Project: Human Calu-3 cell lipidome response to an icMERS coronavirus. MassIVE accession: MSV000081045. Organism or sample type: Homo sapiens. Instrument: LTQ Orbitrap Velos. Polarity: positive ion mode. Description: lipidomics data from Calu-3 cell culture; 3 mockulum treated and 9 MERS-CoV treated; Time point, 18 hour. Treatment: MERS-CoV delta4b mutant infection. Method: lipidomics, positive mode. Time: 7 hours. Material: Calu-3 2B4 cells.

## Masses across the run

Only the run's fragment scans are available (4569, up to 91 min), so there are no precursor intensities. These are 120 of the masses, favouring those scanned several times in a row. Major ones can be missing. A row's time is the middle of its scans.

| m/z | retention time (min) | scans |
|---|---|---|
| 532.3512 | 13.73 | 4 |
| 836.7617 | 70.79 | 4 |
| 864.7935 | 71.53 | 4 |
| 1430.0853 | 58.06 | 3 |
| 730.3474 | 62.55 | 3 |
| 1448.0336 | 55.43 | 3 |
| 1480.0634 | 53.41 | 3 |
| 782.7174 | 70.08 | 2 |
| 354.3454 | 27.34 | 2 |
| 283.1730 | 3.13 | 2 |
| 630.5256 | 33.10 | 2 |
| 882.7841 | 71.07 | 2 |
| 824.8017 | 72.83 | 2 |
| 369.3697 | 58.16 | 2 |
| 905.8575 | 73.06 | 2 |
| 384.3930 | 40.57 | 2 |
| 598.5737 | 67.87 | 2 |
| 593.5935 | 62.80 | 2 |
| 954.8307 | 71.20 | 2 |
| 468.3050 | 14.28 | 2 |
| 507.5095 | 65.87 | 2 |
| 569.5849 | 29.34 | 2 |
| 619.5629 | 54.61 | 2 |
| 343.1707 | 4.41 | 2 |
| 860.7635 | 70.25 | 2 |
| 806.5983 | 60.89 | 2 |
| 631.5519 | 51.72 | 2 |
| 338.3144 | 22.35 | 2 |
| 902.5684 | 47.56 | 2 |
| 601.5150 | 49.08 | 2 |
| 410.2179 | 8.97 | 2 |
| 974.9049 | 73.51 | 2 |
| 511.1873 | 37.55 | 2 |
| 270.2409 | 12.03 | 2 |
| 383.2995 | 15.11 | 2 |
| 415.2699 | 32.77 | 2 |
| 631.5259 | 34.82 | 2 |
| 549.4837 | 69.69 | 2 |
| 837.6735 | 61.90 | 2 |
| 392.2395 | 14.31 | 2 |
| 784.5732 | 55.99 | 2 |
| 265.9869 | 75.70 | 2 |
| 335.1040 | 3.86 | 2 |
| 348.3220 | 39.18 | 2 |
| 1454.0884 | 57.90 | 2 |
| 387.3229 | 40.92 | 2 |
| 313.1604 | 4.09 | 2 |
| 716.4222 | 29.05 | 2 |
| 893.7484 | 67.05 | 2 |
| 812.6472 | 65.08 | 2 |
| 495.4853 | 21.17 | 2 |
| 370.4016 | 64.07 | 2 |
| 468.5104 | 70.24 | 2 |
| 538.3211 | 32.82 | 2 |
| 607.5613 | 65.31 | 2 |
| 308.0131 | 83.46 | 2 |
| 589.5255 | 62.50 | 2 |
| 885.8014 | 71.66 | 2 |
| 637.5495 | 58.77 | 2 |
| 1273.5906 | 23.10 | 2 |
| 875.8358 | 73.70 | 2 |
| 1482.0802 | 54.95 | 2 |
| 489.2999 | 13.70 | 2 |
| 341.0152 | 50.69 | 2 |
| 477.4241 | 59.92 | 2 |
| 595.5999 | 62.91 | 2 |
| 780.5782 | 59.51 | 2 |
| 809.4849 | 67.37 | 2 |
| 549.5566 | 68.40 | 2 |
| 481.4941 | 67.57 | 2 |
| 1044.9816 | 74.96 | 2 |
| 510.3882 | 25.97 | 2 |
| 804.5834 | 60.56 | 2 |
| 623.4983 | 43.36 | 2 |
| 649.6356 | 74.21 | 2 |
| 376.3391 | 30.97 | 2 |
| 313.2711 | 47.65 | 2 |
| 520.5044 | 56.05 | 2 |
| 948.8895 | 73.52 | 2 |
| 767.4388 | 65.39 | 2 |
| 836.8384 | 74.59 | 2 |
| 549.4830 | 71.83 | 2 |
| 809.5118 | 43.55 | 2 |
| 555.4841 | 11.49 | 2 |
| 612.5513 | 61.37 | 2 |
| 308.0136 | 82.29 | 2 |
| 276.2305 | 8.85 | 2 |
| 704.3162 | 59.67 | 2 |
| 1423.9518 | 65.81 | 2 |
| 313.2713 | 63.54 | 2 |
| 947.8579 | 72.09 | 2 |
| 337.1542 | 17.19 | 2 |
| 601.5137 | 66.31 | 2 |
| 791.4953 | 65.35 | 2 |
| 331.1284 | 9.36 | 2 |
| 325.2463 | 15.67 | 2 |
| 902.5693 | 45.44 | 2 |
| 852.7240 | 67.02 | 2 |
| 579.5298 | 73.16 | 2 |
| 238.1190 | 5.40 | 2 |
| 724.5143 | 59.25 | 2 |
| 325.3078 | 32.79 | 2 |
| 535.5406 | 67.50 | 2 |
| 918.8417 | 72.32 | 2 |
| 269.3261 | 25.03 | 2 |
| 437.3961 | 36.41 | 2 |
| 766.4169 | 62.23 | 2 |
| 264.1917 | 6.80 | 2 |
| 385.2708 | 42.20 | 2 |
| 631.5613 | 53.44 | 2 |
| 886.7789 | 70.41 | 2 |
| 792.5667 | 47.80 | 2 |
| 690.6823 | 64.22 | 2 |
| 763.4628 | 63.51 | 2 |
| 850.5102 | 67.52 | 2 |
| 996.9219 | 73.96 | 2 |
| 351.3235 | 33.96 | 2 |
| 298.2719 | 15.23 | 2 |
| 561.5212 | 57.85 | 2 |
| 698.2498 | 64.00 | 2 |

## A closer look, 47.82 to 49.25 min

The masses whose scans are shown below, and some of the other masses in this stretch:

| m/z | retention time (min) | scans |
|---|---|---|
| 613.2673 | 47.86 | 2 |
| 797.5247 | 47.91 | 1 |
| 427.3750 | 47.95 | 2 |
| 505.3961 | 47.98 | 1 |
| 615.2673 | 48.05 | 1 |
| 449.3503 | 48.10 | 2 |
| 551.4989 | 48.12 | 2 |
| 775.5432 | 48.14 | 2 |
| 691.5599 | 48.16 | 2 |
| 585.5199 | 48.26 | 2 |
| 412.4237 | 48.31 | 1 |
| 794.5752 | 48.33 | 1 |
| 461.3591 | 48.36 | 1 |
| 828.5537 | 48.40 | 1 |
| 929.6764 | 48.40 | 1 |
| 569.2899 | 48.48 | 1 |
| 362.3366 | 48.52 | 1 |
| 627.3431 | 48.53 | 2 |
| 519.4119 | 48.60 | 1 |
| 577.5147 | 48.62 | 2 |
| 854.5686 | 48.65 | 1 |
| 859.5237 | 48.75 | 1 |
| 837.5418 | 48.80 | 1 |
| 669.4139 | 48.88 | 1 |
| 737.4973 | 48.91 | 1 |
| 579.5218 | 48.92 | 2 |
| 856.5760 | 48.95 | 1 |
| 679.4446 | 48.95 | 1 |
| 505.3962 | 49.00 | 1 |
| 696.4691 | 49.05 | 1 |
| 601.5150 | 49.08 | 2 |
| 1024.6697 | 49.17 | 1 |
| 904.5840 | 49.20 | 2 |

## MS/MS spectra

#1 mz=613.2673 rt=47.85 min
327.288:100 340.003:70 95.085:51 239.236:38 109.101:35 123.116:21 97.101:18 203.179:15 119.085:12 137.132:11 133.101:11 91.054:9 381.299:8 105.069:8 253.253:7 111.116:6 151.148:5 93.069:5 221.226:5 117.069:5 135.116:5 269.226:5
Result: Fragments with one fitting formula: 151.148 C11H19+, 137.132 C10H17+, 133.101 C10H13+, 123.116 C9H15+, 119.085 C9H11+, 111.116 C8H15+, 109.101 C8H13+, 105.069 C8H9+, 97.101 C7H13+, 95.085 C7H11+, 93.069 C7H9+, 91.054 C7H7+. Candidate ion formulas, none certain: C27H41N4O12+, score 0.09. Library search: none.

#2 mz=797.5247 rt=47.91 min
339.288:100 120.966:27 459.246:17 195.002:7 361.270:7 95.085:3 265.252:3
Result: Tentative composition C42H79NaO10P+.
Peak assignments:
  459.246 C21H41NaO7P+
  361.270 C21H38NaO3+
  339.288 C21H39O3+
  195.002 C3H9NaO6P+

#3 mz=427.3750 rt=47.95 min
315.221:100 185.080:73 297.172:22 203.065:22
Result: Tentative composition C26H51O4+. Some main peaks are unassigned, so the spectrum may be mixed.

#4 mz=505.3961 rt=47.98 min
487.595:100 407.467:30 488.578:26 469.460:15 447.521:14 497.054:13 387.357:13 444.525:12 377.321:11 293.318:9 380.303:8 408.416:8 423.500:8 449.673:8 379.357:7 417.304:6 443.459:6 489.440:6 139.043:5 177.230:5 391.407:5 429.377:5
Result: Tentative composition C30H53N2O4+. A better scan would help confirm this.

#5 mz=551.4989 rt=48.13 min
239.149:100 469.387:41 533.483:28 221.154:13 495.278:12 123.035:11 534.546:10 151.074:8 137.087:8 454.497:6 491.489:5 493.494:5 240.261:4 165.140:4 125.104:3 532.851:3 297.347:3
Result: Ion formula C35H67O4+; adduct and structure open. A better scan would help confirm this.

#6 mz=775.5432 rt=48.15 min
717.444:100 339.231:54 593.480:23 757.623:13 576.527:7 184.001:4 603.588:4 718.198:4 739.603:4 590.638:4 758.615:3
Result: Tentative composition C42H80O10P+. A better scan would help confirm this. Some main peaks are unassigned, so the spectrum may be mixed.

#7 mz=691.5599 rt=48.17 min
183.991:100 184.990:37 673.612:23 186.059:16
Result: Reads as inorganic or metal-containing ion. A better scan would help confirm this.

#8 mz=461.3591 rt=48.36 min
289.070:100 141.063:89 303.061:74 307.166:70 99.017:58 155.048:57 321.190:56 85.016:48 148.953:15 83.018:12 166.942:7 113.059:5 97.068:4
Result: Ion formula C29H49O4+; adduct and structure open. A better scan would help confirm this. Some main peaks are unassigned, so the spectrum may be mixed.

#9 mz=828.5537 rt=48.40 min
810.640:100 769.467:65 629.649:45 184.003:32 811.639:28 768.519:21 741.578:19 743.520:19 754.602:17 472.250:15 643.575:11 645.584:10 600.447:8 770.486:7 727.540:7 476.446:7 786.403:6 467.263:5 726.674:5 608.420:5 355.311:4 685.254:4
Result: Tentative composition C41H83NO13P+. This ion alone may not settle the call.

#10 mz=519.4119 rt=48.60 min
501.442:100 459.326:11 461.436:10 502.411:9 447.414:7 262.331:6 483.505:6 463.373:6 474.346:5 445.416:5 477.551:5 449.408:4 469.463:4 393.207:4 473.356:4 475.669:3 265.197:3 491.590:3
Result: Tentative composition C31H55N2O4+. A better scan would help confirm this.

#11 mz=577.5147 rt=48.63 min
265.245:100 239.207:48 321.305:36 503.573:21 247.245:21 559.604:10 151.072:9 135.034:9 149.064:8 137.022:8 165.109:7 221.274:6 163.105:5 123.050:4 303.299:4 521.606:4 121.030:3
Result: Tentative composition C37H69O4+.

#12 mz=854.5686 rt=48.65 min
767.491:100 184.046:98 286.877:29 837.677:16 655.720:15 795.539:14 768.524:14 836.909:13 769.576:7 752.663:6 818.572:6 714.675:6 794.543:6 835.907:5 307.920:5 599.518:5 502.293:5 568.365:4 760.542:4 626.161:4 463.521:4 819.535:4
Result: Tentative composition C43H85NO13P+. A better scan would help confirm this.

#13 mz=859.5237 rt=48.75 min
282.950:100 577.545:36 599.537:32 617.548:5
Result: Tentative composition C43H81NaO13P+. A better scan would help confirm this.

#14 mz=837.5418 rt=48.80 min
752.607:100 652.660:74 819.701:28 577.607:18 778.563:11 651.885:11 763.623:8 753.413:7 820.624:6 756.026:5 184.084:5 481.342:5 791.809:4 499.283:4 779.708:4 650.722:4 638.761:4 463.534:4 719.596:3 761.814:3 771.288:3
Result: Tentative composition C43H82O13P+. This ion alone may not settle the call. Some main peaks are unassigned, so the spectrum may be mixed.

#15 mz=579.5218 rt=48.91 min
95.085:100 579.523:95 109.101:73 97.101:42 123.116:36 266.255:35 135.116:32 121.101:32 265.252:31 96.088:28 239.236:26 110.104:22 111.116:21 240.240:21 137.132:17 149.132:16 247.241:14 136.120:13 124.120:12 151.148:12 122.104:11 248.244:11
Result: Fragments with one fitting formula: 151.148 C11H19+, 149.132 C11H17+, 137.132 C10H17+, 135.116 C10H15+, 123.116 C9H15+, 121.101 C9H13+, 111.116 C8H15+, 109.101 C8H13+, 97.101 C7H13+, 95.085 C7H11+. No confident formula. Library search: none.

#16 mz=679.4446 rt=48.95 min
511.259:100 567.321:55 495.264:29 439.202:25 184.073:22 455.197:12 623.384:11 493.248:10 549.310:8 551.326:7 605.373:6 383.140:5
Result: Tentative composition C42H64O5P+.
Peak assignments:
  623.384 C38H56O5P+ (loss of C4H8)
  605.373 C38H54O4P+ (loss of C4H10O)
  567.321 C34H48O5P+ (loss of C8H16)
  551.326 C34H48O4P+ (loss of C8H16O)
  549.310 C34H46O4P+ (loss of C8H18O)
  511.259 C30H40O5P+ (loss of C12H24)
  495.264 C30H40O4P+ (loss of C12H24O)
  493.248 C30H38O4P+ (loss of C12H26O)
  455.197 C26H32O5P+
  439.202 C26H32O4P+
  383.140 C22H24O4P+
Ranked candidates for C42H63O5P [M+H]+:
  CC(C)(C)c1ccc(OP(=O)(Oc2ccc(C(C)(C)C)cc2C(C)(C)C)Oc2ccc(C(C)(C)CO)cc2C(C)(C)C)c(C(C)(C)C)c1 (in silico) (0.14)
  not listed (0.86)

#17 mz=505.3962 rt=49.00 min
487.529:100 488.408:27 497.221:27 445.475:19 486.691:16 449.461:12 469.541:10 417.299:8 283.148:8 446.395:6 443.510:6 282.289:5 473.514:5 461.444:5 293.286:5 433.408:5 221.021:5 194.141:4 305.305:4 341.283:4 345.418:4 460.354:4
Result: Reads as siloxane background ion. A better scan would help confirm this.

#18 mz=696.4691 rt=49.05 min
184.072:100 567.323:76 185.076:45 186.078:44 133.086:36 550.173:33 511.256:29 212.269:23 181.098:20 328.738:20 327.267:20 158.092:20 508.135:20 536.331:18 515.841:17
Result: Fragments with one fitting formula: 158.092 C6H12N3O2+, 133.086 C6H13O3+. Commonly read as 133.086 (polyethylene glycol unit), though other structures fit. No confident formula. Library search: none.

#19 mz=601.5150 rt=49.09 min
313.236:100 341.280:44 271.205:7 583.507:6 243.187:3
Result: Tentative composition C39H69O4+.
Peak assignments:
  583.507 C39H67O3+ (loss of H2O)
  313.236 C18H33O4+
  271.205 C19H27O+

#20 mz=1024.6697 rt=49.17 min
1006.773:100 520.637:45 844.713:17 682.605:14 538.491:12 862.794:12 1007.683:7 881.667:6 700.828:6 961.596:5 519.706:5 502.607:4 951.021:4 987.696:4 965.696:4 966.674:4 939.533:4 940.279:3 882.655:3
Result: Tentative composition C52H98NO18+. A better scan would help confirm this. Some main peaks are unassigned, so the spectrum may be mixed.

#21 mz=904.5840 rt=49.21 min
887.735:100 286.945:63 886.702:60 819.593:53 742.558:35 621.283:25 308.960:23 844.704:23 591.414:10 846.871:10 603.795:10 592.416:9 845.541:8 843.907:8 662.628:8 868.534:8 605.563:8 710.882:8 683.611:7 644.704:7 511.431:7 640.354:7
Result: Tentative composition C47H87NO13P+.

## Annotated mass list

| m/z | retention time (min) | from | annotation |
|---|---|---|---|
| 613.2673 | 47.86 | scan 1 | unlabelled |
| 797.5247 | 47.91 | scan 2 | tentatively C42H79NaO10P+ |
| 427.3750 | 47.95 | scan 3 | tentatively C26H51O4+ (the spectrum may be mixed) |
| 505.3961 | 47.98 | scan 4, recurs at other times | tentatively C30H53N2O4+ (perhaps background, or a peak's tail) |
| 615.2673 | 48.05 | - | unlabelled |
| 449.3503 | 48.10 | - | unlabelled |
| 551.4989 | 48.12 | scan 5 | probably C35H67O4+ |
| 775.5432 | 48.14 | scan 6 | tentatively C42H80O10P+ (the spectrum may be mixed) |
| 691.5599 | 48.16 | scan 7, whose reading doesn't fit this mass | unlabelled |
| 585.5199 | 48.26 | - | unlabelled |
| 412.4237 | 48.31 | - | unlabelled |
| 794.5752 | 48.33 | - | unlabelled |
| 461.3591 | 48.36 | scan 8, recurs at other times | probably C29H49O4+ (the spectrum may be mixed) (perhaps background, or a peak's tail) |
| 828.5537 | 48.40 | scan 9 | tentatively C41H83NO13P+ |
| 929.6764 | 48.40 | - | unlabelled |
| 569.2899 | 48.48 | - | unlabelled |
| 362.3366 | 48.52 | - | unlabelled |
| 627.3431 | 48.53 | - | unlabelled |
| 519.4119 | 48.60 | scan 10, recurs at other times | tentatively C31H55N2O4+ (perhaps background, or a peak's tail) |
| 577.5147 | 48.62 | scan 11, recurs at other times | tentatively C37H69O4+ (perhaps background, or a peak's tail) |
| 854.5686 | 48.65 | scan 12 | tentatively C43H85NO13P+ |
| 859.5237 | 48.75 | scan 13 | tentatively C43H81NaO13P+ |
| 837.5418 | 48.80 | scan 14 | tentatively C43H82O13P+ (the spectrum may be mixed) |
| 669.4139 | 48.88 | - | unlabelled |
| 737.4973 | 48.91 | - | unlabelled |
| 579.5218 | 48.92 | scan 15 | unlabelled |
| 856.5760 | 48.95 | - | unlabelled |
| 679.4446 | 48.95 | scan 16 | tentatively C42H64O5P+ |
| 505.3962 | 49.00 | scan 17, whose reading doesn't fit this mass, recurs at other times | unlabelled (perhaps background, or a peak's tail) |
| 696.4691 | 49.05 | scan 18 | unlabelled |
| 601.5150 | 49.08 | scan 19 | tentatively C39H69O4+ |
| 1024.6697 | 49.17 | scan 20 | tentatively C52H98NO18+ (the spectrum may be mixed) |
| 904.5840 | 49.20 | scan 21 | tentatively C47H87NO13P+ |